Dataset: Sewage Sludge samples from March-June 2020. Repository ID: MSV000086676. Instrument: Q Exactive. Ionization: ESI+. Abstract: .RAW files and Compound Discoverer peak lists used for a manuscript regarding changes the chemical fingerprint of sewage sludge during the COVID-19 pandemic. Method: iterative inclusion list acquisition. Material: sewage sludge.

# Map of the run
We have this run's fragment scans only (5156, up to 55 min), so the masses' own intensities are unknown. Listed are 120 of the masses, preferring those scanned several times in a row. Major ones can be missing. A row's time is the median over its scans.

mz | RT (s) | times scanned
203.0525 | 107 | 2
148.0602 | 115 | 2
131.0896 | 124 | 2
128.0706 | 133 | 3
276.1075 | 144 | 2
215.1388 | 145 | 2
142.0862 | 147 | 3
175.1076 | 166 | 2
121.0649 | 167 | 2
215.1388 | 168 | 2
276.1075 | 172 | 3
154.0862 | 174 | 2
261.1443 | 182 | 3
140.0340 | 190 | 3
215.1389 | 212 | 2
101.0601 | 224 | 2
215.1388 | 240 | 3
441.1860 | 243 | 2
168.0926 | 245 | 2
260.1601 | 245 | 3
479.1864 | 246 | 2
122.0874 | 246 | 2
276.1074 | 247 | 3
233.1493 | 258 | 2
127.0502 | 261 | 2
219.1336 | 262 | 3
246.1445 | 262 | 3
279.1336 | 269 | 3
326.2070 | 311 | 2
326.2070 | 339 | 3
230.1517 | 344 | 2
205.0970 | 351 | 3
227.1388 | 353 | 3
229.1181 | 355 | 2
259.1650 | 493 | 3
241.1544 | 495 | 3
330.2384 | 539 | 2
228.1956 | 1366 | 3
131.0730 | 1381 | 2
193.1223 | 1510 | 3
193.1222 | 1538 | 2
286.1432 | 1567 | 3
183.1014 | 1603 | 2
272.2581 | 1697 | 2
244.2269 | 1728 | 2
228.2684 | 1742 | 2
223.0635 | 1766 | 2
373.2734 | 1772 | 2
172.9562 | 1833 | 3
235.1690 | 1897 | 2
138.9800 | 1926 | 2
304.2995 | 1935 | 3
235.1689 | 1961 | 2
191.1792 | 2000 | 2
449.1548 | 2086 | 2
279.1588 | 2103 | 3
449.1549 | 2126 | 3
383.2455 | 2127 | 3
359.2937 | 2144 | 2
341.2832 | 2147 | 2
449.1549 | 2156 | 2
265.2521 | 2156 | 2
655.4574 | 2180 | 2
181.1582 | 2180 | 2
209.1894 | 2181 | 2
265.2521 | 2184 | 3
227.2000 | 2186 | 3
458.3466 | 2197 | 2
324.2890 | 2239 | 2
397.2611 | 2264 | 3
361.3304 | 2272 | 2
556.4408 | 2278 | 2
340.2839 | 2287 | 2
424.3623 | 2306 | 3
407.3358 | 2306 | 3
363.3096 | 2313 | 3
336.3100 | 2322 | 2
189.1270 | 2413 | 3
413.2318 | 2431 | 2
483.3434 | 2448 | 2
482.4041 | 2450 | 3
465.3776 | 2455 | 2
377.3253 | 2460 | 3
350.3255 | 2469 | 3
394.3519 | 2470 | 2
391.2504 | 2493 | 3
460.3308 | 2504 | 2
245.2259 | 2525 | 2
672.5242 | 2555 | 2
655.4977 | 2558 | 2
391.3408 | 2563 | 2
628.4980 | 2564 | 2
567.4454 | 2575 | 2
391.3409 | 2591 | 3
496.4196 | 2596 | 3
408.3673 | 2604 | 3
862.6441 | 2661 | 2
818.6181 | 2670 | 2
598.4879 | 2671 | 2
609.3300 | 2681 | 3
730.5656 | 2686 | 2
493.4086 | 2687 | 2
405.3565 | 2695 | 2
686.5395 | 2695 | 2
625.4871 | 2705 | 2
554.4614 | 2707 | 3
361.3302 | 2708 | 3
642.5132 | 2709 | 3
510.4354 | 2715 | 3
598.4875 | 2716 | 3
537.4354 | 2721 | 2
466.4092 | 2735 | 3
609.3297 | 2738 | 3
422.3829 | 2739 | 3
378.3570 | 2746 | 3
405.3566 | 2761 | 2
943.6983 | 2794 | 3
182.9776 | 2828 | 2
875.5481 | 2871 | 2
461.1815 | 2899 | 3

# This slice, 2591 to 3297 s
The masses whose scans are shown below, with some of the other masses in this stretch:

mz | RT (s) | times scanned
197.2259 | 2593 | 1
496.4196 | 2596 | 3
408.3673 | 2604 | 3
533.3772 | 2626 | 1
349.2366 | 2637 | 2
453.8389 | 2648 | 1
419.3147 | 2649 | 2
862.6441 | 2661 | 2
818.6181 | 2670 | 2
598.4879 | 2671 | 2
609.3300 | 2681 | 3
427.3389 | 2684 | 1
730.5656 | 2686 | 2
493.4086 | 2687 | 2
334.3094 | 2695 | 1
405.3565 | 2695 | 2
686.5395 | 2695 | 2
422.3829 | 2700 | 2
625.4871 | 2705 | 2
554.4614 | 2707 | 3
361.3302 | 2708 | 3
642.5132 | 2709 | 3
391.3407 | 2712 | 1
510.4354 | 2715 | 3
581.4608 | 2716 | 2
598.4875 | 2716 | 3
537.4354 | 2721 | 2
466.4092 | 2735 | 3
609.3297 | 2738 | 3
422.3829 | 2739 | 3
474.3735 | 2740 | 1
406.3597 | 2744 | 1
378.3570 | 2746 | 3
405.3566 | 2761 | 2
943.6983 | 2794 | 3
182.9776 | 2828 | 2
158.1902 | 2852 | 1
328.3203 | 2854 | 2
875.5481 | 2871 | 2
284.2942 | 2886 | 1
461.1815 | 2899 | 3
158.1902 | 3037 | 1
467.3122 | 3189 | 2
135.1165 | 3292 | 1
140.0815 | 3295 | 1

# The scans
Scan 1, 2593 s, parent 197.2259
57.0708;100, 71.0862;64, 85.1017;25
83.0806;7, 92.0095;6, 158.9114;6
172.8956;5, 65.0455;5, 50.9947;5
Ion formula C14H29+; adduct and structure open.
Structure candidates for C14H30O [M+H-H2O]+, most likely first:
  0.25 tetradecan-1-ol, CCCCCCCCCCCCCCO
  0.75 other
Assigned peaks:
  85.1017 = C6H13+
  71.0862 = C5H11+
  57.0708 = C4H9+

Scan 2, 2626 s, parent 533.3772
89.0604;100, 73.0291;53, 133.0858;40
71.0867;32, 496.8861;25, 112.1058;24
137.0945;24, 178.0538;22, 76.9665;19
By mass alone: 133.0858 C6H13O3+, 89.0604 C4H9O2+, 73.0291 C3H5O2+. Often a marker: 133.0858 (polyethylene glycol unit), 89.0604 (polyethylene glycol unit); isomers are possible.

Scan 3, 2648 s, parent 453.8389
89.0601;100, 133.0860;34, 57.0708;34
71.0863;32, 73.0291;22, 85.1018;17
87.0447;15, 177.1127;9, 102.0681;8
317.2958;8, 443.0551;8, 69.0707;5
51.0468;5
By mass alone: 133.0860 C6H13O3+, 89.0601 C4H9O2+, 87.0447 C4H7O2+, 85.1018 C6H13+, 73.0291 C3H5O2+. Often a marker: 133.0860 (polyethylene glycol unit), 89.0601 (polyethylene glycol unit); isomers are possible.

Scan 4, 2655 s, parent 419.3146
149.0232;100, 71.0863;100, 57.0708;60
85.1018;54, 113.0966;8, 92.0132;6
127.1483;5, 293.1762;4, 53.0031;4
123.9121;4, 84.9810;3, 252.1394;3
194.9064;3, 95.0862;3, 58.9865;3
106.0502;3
Neutral formula C26H42O4 ([M+H]+); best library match Diisononyl phthalate, SMILES CC(C)CCCCCCOC(=O)c1ccccc1C(=O)OCCCCCCC(C)C. No standard was run, so an isomer is possible.
Assigned peaks:
  293.1762 = C17H25O4+
  149.0232 = C8H5O3+
  85.1018 = C6H13+
  71.0863 = C5H11+
  57.0708 = C4H9+

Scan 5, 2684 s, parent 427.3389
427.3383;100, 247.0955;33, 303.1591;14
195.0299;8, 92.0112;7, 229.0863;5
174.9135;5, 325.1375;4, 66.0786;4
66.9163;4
Ion formula probably C23H48NaO5+. Another ion of the same compound would help confirm this.

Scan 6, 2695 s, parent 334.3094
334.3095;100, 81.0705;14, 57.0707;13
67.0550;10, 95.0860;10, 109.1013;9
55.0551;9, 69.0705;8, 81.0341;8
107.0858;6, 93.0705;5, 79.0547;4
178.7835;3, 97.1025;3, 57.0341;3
Ion formula C22H40NO+; adduct and structure open. Likely class: Fatty Acyls.
Assigned peaks:
  334.3095 = C22H40NO+ precursor
  109.1013 = C8H13+
  107.0858 = C8H11+
  95.0860 = C7H11+
  93.0705 = C7H9+
  81.0705 = C6H9+
  81.0341 = C5H5O+
  79.0547 = C6H7+
  69.0705 = C5H9+
  67.0550 = C5H7+
  57.0707 = C4H9+
  57.0341 = C3H5O+
  55.0551 = C4H7+

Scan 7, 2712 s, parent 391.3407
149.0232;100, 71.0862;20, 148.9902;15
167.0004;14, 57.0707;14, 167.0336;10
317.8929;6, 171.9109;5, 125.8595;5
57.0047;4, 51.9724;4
Ion formula probably C22H47O5+.

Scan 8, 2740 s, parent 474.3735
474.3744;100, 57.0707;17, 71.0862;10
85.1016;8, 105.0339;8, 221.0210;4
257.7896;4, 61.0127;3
By mass alone: 85.1016 C6H13+, 71.0862 C5H11+.

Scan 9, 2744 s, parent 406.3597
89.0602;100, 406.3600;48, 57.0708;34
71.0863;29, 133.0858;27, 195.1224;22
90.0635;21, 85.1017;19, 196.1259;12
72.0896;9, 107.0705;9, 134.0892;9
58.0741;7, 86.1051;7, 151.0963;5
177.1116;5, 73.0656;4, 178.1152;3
[M+H]+ of C23H48O5; a weak lead is 2-[2-[2-(2-pentadecoxyethoxy)ethoxy]ethoxy]ethanol, CCCCCCCCCCCCCCCOCCOCCOCCOCCO or something close to it. Likely class: Organooxygen compounds. The selected precursor is its M+1 isotope peak.

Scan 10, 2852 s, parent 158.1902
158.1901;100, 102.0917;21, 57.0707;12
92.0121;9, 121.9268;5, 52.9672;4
Ion formula C10H24N+; adduct and structure open.

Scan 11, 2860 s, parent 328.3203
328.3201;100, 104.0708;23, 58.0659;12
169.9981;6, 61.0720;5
Ion formula C20H42NO2+; adduct and structure open.
Structure candidates, most likely first:
  0.08 2-[[(2R)-hexadecan-2-yl]amino]butanoic acid, CCCCCCCCCCCCCCC(C)NC(CC)C(=O)O as [M+H]+
  0.04 N,N-Dimethylsphingosine, CCCCCCCCCCCCCC=CC(O)C(CO)N(C)C as [M+H]+
  0.04 butyl-(2-dodecoxy-2-oxoethyl)-dimethylazanium, CCCCCCCCCCCCOC(=O)C[N+](C)(C)CCCC as [M]+
  0.84 other
Assigned peaks:
  328.3201 = C20H42NO2+ precursor
  104.0708 = C4H10NO2+
  58.0659 = C3H8N+

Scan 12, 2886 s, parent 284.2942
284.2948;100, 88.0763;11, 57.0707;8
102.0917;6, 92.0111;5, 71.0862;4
Likely formula C18H37NO ([M+H]+, ion C18H38NO+). Likely class: Organonitrogen compounds.
Structure candidates for C18H37NO [M+H]+, most likely first:
  0.43 4-tetradecylmorpholine, CCCCCCCCCCCCCCN1CCOCC1
  0.57 other
Assigned peaks:
  284.2948 = C18H38NO+ precursor
  102.0917 = C5H12NO+
  88.0763 = C4H10NO+
  71.0862 = C5H11+
  57.0707 = C4H9+

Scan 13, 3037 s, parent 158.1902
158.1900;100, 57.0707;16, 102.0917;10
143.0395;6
Ion formula C10H24N+; adduct and structure open. Likely class: Organonitrogen compounds.
Assigned peaks:
  158.1900 = C10H24N+ precursor
  57.0707 = C4H9+

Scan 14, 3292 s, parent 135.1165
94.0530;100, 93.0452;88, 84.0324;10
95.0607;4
Ion formula C10H15+; adduct and structure open. Another ion of the same compound would help confirm this. Some main peaks are unassigned, so the spectrum may be mixed.

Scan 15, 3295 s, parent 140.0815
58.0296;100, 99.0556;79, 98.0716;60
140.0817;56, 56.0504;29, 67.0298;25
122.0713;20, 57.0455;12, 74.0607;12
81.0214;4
Losses from the precursor: H2O to 122.0713, C2H2O to 98.0716. By mass alone: 122.0713 C6H8N3+, 99.0556 C4H7N2O+, 98.0716 C4H8N3+, 74.0607 C3H8NO+.

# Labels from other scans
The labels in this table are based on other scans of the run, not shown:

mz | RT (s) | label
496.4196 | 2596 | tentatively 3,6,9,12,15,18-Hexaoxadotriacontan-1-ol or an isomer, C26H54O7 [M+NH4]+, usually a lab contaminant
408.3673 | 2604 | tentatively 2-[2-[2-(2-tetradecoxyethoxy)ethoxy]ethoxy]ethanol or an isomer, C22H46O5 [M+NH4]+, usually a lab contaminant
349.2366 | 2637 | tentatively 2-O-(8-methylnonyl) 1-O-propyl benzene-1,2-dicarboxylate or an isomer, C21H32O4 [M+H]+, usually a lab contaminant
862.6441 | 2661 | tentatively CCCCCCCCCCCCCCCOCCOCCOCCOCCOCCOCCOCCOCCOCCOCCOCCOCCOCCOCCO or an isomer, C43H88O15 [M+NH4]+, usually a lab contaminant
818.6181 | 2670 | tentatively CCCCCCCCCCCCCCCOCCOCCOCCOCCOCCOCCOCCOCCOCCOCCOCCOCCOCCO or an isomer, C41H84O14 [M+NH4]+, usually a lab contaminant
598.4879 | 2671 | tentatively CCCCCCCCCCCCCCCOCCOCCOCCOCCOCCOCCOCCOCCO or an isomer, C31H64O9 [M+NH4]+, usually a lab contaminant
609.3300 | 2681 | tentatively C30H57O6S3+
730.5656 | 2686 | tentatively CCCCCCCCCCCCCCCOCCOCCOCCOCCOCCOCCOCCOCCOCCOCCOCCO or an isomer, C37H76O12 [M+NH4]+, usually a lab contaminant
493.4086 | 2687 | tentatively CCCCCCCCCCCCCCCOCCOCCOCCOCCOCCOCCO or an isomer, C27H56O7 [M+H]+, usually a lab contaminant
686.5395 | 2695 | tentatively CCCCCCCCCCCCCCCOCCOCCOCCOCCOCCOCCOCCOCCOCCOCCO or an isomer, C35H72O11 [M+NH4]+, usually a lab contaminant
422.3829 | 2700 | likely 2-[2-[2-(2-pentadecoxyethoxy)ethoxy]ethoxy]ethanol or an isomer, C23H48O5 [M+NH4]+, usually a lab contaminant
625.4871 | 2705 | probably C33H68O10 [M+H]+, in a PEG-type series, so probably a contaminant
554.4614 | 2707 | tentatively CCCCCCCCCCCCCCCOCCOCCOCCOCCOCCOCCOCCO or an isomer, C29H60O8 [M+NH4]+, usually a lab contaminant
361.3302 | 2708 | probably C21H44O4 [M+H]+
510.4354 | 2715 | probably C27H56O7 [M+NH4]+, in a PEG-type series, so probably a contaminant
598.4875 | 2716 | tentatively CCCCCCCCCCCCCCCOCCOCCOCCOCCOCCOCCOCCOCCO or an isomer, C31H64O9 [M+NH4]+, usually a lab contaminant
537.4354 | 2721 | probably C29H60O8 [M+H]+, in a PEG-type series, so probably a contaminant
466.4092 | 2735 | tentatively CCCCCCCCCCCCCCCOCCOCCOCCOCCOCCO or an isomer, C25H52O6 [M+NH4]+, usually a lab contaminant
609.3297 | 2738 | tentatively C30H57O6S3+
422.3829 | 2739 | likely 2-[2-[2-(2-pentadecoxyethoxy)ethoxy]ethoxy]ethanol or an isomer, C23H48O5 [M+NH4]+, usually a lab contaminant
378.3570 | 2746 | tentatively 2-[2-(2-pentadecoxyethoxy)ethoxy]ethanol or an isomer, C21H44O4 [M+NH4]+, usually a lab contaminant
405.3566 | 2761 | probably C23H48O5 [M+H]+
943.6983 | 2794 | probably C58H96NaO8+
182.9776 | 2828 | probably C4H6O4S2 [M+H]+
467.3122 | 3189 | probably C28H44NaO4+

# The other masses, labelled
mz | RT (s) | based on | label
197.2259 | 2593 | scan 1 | C14H29+
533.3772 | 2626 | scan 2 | unknown
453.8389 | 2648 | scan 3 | unknown
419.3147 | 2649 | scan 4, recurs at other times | putatively Diisononyl phthalate or an isomer, C26H42O4 [M+H]+, usually a lab contaminant (perhaps background, or a peak's tail)
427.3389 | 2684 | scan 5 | tentatively C23H48NaO5+
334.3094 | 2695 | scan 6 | C22H40NO+
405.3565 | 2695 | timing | probably [M+H]+ of the molecule that gives 422.3829 (C23H48O5), usually a lab contaminant
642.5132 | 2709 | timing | probably [M+NH4]+ of the molecule that gives 625.4871 (C33H68O10), in a PEG-type series, so probably a contaminant
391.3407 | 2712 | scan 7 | tentatively C22H47O5+, in a PEG-type series, so probably a contaminant
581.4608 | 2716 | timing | probably [M+H]+ of the molecule that gives 598.4875 (tentatively CCCCCCCCCCCCCCCOCCOCCOCCOCCOCCOCCOCCOCCO or an isomer), usually a lab contaminant
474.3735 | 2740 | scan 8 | unknown
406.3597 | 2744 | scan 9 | perhaps an isotope peak of C23H49O5+
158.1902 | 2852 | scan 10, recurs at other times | probably C10H24N+ (perhaps background, or a peak's tail)
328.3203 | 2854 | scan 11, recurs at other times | C20H42NO2+ (perhaps background, or a peak's tail)
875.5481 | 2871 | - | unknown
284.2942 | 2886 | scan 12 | probably C18H37NO [M+H]+
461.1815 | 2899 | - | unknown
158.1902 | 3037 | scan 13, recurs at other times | C10H24N+ (perhaps background, or a peak's tail)
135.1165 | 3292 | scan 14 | probably C10H15+ (the spectrum may be mixed)
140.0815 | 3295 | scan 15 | unknown

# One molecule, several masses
- At 2700 s, 2 masses probably come from one molecule, likely 2-[2-[2-(2-pentadecoxyethoxy)ethoxy]ethoxy]ethanol or an isomer (C23H48O5), usually a lab contaminant: 422.3829 [M+NH4]+ and 405.3565 [M+H]+.
- At 2705 s, 2 masses probably come from one molecule, C33H68O10, in a PEG-type series, so probably a contaminant: 625.4871 [M+H]+ and 642.5132 [M+NH4]+.
- At 2716 s, 2 masses probably come from one molecule, tentatively CCCCCCCCCCCCCCCOCCOCCOCCOCCOCCOCCOCCOCCO or an isomer (C31H64O9), usually a lab contaminant: 598.4875 [M+NH4]+ and 581.4608 [M+H]+.